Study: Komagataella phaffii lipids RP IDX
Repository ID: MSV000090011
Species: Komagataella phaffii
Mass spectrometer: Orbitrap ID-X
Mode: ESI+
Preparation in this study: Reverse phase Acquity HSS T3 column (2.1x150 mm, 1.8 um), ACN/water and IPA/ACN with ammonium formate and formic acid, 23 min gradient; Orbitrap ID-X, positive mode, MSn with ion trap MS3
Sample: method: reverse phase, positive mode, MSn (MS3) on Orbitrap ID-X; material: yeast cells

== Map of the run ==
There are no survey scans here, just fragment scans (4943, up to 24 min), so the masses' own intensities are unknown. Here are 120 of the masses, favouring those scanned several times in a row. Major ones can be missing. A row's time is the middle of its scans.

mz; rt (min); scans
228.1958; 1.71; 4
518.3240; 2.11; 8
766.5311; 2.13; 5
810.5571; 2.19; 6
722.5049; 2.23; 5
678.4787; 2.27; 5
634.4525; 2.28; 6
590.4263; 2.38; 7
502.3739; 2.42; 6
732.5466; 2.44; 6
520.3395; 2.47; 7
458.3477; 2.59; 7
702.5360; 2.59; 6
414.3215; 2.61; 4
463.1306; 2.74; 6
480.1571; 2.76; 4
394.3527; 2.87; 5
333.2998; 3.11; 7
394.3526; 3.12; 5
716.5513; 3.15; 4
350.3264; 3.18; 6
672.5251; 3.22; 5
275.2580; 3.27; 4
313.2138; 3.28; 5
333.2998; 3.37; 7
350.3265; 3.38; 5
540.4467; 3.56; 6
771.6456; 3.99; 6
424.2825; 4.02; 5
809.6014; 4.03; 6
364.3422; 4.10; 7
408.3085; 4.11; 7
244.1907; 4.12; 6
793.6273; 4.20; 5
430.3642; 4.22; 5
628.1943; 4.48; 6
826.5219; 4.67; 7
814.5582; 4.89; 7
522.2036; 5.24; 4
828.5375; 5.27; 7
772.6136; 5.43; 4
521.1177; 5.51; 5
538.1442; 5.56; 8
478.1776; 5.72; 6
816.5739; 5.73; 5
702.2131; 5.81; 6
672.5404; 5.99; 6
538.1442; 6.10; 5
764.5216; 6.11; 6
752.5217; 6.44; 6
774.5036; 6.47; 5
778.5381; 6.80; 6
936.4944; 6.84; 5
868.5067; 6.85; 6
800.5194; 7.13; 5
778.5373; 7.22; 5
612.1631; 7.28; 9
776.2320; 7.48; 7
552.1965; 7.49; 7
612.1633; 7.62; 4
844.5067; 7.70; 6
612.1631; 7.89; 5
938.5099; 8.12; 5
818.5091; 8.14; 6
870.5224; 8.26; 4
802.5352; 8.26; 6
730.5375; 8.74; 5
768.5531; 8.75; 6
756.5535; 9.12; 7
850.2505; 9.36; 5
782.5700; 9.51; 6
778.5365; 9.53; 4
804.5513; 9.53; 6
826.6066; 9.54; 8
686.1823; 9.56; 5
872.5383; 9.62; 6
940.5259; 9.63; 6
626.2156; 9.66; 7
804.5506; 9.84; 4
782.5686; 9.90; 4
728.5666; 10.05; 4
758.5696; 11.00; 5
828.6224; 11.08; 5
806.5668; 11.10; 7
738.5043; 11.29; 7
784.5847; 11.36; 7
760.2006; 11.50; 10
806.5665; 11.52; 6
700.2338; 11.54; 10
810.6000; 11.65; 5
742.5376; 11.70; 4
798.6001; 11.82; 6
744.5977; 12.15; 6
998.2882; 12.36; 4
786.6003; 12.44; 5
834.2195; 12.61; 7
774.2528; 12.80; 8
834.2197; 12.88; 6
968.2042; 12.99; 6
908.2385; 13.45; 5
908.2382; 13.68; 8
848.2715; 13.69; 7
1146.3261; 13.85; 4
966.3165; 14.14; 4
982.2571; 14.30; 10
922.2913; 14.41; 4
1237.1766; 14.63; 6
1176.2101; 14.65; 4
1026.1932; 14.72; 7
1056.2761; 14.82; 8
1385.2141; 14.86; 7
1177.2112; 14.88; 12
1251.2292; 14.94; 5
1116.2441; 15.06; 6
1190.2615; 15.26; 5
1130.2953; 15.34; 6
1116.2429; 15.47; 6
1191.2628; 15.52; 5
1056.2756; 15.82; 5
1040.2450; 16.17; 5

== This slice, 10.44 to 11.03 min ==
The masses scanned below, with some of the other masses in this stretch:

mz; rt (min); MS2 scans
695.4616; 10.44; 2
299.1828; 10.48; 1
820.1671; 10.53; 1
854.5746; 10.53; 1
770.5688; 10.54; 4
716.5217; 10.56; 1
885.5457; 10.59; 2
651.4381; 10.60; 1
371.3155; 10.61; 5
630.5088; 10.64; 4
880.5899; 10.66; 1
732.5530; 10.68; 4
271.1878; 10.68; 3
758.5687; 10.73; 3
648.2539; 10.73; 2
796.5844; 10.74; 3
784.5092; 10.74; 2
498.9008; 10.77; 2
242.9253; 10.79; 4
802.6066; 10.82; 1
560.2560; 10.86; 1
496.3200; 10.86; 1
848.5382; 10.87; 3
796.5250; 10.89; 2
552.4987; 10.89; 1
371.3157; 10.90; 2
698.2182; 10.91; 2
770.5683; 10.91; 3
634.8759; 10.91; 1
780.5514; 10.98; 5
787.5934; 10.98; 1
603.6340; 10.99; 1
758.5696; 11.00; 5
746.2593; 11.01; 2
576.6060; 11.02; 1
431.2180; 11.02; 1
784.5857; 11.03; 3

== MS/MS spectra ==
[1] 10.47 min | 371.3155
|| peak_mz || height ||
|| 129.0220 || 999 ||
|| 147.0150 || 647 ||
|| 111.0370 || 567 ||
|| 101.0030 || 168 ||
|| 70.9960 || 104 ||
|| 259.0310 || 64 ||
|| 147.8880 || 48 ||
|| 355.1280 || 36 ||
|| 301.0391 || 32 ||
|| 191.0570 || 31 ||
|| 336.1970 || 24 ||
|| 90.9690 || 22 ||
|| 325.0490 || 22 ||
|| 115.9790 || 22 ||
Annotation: Composition C22H43O4+; not identified further. This scan alone may not settle the call. Much of the strong signal is not assigned to this ion.

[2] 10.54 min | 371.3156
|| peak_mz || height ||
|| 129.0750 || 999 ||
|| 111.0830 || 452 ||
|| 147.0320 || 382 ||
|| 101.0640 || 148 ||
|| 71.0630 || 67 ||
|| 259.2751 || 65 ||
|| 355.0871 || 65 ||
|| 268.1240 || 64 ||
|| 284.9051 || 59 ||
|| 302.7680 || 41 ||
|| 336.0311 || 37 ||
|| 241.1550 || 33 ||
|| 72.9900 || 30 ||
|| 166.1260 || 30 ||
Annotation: Composition C22H43O4+; not identified further. This scan alone may not settle the call. Much of the strong signal is not assigned to this ion.

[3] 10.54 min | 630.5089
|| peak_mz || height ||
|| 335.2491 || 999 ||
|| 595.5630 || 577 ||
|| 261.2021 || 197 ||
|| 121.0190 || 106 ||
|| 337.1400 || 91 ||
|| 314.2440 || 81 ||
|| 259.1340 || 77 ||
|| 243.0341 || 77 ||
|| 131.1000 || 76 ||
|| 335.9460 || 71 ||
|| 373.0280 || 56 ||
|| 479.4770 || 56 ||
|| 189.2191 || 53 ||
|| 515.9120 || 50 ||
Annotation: Best ion formula, uncertain: C39H68NO5+. This scan alone may not settle the call. Much of the strong signal is not assigned to this ion.

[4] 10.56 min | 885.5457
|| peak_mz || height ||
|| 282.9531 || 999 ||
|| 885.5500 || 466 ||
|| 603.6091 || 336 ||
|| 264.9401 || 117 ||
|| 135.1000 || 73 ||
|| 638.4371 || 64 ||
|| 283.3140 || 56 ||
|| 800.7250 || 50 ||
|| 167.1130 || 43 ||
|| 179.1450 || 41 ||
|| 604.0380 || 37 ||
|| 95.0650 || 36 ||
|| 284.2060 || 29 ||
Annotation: Best ion formula, uncertain: C45H83NaO13P+. Another ion of the same compound would help confirm this.

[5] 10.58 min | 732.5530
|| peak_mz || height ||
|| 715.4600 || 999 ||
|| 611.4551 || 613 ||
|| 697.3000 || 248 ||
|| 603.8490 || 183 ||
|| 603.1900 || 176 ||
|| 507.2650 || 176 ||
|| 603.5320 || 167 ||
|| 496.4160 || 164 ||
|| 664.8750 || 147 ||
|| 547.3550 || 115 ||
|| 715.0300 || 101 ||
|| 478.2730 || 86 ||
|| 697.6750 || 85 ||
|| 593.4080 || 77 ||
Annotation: Best ion formula, uncertain: C40H79NO8P+. Much of the strong signal is not assigned to this ion.

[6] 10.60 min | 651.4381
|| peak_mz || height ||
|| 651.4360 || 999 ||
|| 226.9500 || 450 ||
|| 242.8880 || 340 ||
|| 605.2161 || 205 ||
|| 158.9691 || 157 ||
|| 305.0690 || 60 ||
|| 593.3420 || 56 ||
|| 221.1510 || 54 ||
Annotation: Best ion formula, uncertain: C39H64KO5+. Another ion of the same compound would help confirm this.

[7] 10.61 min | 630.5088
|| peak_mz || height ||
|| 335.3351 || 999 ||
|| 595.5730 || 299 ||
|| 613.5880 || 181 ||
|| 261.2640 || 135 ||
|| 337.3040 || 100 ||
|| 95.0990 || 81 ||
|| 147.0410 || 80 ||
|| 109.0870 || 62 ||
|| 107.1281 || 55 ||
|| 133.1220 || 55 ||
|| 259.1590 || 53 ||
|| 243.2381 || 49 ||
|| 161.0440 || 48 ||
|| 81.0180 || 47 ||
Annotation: Best ion formula, uncertain: C39H68NO5+. This scan alone may not settle the call. Much of the strong signal is not assigned to this ion.

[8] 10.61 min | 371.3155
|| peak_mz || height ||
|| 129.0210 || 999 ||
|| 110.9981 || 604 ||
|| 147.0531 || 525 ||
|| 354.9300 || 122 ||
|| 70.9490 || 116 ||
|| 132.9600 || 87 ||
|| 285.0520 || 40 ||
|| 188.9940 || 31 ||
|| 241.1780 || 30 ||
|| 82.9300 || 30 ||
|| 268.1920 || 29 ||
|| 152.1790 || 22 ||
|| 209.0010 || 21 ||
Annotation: Composition C22H43O4+; not identified further. This scan alone may not settle the call. Much of the strong signal is not assigned to this ion.

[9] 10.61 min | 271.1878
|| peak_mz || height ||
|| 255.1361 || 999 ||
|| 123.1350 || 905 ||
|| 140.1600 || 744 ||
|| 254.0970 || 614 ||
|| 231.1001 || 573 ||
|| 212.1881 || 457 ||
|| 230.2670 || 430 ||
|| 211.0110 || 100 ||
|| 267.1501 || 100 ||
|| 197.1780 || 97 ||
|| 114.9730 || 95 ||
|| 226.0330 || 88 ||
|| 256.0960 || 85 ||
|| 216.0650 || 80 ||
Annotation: Composition C13H28NaO4+; not identified further. Another ion of the same compound would help confirm this. Much of the strong signal is not assigned to this ion.

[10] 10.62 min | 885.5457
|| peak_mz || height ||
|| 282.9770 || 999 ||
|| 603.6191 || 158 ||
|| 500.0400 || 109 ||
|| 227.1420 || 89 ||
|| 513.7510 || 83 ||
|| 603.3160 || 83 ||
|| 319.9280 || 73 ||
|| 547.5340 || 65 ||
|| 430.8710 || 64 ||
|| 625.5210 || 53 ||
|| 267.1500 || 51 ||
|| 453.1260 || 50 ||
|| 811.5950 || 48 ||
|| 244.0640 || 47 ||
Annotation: Likely the lipid PI 36:2 (C45H83O13P, [M+Na]+). Another ion of the same compound would help confirm this.

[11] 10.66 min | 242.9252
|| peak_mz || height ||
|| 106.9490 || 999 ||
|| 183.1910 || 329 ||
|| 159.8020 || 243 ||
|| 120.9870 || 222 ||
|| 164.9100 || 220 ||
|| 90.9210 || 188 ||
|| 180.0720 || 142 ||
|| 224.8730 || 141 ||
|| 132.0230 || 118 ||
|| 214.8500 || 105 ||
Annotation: Reads as inorganic or metal-containing ion.

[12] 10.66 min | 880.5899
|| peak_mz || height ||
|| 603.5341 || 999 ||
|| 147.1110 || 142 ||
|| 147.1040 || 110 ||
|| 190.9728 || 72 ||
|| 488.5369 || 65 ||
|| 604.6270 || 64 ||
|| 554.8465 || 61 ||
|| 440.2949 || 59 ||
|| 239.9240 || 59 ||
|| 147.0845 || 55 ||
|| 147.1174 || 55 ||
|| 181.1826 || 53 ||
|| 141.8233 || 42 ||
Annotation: Elutes with scan 10, and the two masses fit one molecule, C45H83O13P, as [M+Na]+ there and [M+NH4]+ here. Fragments: 603.5341 C39H71O4+, 190.9728 C5H4O6P+. [M+NH4]+ of PI 36:2, C45H83O13P (rule-based lipid annotation).

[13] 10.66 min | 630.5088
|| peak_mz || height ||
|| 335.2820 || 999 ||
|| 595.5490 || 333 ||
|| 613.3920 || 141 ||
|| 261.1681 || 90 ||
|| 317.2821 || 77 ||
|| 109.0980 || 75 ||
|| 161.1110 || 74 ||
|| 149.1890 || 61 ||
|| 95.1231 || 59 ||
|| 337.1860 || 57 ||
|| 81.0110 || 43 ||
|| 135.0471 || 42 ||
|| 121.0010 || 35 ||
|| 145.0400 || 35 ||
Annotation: Best ion formula, uncertain: C39H68NO5+. This scan alone may not settle the call.

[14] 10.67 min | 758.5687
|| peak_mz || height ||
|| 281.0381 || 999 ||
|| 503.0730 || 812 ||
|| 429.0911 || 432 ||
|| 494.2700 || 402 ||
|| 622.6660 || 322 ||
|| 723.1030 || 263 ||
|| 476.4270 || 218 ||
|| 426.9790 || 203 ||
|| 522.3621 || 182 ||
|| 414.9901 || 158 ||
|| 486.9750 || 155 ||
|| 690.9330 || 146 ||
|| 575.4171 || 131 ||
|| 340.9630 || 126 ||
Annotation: Best ion formula, uncertain: C42H81NO8P+. This scan alone may not settle the call. Much of the strong signal is not assigned to this ion.

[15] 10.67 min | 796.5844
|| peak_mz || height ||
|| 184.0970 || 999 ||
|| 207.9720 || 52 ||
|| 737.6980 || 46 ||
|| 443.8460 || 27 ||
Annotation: Best ion formula, uncertain: C45H83NO8P+.

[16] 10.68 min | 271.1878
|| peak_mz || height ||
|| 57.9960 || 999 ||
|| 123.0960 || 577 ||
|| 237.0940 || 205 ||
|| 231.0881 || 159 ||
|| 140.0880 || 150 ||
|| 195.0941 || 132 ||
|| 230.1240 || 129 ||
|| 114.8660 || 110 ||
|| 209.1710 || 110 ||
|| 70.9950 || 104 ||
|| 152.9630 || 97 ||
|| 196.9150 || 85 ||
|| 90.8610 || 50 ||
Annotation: Composition C13H28NaO4+; not identified further. Another ion of the same compound would help confirm this. Much of the strong signal is not assigned to this ion.

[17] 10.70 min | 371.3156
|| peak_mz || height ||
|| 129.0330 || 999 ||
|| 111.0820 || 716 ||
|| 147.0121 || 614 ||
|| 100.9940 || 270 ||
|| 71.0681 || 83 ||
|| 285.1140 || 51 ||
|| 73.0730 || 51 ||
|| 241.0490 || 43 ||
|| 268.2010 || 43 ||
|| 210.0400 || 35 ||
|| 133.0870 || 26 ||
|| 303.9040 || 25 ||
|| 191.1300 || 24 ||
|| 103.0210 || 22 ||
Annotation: Composition C22H43O4+; not identified further. This scan alone may not settle the call. Much of the strong signal is not assigned to this ion.

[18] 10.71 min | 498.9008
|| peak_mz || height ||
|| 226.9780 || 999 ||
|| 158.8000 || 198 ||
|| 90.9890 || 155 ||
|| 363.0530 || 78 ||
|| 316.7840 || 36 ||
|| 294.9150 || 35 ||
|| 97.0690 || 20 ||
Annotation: Reads as salt cluster ion. This scan alone may not settle the call.

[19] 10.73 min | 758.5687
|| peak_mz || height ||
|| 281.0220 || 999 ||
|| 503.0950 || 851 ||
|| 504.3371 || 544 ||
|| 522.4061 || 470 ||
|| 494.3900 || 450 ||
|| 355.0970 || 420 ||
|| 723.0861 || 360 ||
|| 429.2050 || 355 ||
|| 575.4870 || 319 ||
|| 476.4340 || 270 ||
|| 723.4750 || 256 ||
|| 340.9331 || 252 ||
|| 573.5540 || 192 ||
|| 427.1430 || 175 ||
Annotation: Best ion formula, uncertain: C42H81NO8P+. Much of the strong signal is not assigned to this ion.

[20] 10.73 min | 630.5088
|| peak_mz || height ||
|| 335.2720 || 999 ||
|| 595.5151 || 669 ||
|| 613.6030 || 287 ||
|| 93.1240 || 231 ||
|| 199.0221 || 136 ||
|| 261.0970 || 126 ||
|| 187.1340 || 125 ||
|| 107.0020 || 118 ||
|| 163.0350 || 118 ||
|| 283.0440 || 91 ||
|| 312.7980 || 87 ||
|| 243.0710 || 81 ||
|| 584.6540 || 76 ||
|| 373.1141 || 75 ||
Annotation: Best ion formula, uncertain: C39H68NO5+. This scan alone may not settle the call. Much of the strong signal is not assigned to this ion.

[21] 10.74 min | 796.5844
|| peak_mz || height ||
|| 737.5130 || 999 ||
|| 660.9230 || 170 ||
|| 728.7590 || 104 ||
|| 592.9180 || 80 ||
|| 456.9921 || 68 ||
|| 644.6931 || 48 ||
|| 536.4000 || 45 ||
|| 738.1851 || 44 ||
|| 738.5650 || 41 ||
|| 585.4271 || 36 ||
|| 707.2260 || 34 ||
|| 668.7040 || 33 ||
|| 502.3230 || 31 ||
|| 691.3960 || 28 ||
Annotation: Best ion formula, uncertain: C45H83NO8P+.

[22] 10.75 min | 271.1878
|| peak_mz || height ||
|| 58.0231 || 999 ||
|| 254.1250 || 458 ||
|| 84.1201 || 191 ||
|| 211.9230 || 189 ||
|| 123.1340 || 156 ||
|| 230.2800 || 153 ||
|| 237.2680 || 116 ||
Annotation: Composition C13H28NaO4+; not identified further. Another ion of the same compound would help confirm this. Much of the strong signal is not assigned to this ion.

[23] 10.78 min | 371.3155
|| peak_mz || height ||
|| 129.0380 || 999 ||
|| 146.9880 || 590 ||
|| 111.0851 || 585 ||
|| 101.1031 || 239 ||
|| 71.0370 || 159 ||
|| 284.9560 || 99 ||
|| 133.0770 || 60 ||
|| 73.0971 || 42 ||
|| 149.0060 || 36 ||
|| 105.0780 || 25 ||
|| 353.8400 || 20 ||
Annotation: Composition C22H43O4+; not identified further. This scan alone may not settle the call. Much of the strong signal is not assigned to this ion.

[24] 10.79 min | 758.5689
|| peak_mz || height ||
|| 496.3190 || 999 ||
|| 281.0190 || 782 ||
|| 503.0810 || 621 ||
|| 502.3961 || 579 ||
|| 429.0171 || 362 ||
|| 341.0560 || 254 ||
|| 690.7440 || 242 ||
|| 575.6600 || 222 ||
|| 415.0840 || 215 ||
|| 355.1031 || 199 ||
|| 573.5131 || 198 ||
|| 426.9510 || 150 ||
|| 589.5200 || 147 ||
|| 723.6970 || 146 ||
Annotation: Best ion formula, uncertain: C42H81NO8P+.

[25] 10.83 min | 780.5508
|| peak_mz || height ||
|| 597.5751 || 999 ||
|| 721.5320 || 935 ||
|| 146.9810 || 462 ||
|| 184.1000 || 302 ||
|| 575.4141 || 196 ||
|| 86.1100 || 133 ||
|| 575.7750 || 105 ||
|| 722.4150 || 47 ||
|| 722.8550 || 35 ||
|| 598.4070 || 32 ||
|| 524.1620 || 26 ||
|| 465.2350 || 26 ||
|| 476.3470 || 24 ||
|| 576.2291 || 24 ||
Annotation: Best ion formula, uncertain: C42H80NNaO8P+.

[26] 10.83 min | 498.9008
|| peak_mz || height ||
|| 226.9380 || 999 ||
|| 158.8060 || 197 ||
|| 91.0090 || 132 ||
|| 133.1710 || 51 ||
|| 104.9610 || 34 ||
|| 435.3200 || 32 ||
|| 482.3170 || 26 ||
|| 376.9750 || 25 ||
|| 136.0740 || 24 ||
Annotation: Reads as salt cluster ion.

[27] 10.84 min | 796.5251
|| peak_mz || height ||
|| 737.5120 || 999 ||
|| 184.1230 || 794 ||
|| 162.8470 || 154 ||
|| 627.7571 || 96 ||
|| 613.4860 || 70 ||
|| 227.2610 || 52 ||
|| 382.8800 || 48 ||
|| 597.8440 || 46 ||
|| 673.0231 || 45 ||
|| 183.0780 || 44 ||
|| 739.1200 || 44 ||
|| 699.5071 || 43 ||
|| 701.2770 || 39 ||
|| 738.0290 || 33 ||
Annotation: Best ion formula, uncertain: C42H80KNO8P+. Another ion of the same compound would help confirm this.

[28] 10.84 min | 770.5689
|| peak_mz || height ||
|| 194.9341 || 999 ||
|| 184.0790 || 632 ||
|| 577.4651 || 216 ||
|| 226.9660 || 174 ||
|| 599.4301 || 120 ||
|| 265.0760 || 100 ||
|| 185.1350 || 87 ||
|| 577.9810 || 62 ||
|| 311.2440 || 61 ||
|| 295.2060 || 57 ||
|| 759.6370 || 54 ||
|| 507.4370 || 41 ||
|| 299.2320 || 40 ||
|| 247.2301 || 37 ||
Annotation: Best ion formula, uncertain: C43H81NO8P+.

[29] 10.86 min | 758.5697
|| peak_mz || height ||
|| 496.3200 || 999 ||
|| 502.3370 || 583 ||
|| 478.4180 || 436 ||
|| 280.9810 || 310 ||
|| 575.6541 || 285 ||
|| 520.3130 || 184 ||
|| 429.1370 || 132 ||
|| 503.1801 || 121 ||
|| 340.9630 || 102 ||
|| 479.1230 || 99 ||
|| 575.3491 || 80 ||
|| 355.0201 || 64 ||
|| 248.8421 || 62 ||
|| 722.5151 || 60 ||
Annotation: Best ion formula, uncertain: C42H81NO8P+. This scan alone may not settle the call.

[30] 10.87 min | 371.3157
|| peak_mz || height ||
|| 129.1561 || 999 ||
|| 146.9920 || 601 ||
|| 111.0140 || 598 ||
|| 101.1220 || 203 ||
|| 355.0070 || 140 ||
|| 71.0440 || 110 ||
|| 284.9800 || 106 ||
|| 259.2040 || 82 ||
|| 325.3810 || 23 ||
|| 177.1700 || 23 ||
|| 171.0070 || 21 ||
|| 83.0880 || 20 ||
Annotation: Composition C22H43O4+; not identified further. This scan alone may not settle the call. Much of the strong signal is not assigned to this ion.

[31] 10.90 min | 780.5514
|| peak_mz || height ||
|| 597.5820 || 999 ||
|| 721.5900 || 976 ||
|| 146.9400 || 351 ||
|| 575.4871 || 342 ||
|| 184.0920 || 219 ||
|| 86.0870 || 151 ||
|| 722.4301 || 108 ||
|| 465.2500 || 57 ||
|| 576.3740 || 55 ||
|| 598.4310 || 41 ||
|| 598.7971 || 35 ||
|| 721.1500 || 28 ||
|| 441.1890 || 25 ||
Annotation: Composition C42H80NNaO8P+; not identified further. This scan alone may not settle the call.

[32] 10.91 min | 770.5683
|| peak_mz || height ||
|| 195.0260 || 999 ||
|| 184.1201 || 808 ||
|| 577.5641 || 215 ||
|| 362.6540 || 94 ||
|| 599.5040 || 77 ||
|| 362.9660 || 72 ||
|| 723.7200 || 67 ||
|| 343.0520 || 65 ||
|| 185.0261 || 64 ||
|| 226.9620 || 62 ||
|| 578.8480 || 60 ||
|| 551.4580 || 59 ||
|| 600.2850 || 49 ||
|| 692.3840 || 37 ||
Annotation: Best ion formula, uncertain: C43H81NO8P+.

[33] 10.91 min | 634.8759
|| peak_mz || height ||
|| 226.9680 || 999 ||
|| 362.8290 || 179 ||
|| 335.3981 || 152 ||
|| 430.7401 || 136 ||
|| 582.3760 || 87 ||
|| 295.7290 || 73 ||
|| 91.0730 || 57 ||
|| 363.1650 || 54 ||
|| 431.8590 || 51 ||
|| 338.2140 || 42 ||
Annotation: Reads as salt cluster ion.

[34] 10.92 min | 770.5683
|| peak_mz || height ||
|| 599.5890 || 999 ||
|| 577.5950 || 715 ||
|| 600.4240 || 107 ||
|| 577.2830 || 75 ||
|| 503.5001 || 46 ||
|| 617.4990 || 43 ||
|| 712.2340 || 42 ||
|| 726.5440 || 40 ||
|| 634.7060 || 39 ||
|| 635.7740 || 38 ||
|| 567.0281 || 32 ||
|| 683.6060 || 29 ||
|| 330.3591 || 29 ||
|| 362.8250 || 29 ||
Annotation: Best ion formula, uncertain: C43H81NO8P+.

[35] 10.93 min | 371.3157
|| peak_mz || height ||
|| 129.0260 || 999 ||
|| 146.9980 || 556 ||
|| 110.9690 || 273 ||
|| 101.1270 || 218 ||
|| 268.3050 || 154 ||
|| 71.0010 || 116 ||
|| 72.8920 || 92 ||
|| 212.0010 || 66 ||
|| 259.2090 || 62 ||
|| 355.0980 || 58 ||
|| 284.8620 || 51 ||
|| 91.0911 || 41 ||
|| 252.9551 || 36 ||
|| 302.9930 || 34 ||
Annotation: Composition C22H43O4+; not identified further. This scan alone may not settle the call. Much of the strong signal is not assigned to this ion.

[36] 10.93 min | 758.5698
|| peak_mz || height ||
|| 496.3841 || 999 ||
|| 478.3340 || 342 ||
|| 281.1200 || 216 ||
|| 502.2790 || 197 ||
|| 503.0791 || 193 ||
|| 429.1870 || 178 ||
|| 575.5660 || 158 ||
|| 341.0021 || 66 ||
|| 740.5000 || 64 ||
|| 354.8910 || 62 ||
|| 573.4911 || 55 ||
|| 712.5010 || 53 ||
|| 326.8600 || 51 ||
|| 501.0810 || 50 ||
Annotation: Best ion formula, uncertain: C42H81NO8P+. This scan alone may not settle the call.

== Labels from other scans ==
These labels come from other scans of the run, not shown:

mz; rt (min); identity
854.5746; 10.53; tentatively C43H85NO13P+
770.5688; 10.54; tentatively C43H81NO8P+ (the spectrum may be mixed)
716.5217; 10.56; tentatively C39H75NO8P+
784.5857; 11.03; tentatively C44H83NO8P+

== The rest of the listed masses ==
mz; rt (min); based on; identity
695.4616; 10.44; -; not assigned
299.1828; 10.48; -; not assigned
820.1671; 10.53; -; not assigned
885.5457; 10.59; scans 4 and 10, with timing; probably [M+Na]+ of the molecule that gives 880.5899 (PI 36:2)
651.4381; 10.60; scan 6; tentatively C39H64KO5+
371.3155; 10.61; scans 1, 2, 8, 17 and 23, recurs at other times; probably C22H43O4+ (the spectrum may be mixed) (perhaps background, or a peak's tail)
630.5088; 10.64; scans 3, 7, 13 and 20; tentatively C39H68NO5+ (the spectrum may be mixed)
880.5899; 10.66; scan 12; PI 36:2, C45H83O13P [M+NH4]+
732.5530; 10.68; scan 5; tentatively C40H79NO8P+ (the spectrum may be mixed)
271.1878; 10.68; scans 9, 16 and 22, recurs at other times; probably C13H28NaO4+ (the spectrum may be mixed) (perhaps background, or a peak's tail)
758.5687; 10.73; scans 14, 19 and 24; tentatively C42H81NO8P+ (the spectrum may be mixed)
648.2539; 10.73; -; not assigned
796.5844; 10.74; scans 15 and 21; tentatively C45H83NO8P+
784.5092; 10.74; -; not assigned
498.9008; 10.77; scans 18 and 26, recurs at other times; probably a salt cluster ion (perhaps background, or a peak's tail)
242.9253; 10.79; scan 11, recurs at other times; probably an inorganic or metal-containing ion (perhaps background, or a peak's tail)
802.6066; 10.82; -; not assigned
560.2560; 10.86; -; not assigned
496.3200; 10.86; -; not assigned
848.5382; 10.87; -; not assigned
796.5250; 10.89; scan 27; tentatively C42H80KNO8P+
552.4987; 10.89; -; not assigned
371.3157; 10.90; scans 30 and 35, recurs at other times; probably C22H43O4+ (the spectrum may be mixed) (perhaps background, or a peak's tail)
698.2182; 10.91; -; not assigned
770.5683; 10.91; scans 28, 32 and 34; tentatively C43H81NO8P+
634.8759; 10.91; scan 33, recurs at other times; probably a salt cluster ion (perhaps background, or a peak's tail)
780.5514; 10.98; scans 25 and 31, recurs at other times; tentatively C42H80NNaO8P+ (perhaps background, or a peak's tail)
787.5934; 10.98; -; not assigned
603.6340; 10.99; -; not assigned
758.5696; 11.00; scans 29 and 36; tentatively C42H81NO8P+
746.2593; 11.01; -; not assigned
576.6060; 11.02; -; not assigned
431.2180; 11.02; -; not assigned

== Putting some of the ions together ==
- At 10.66 min, 2 masses probably come from one molecule, PI 36:2 (C45H83O13P): 880.5899 [M+NH4]+ and 885.5457 [M+Na]+.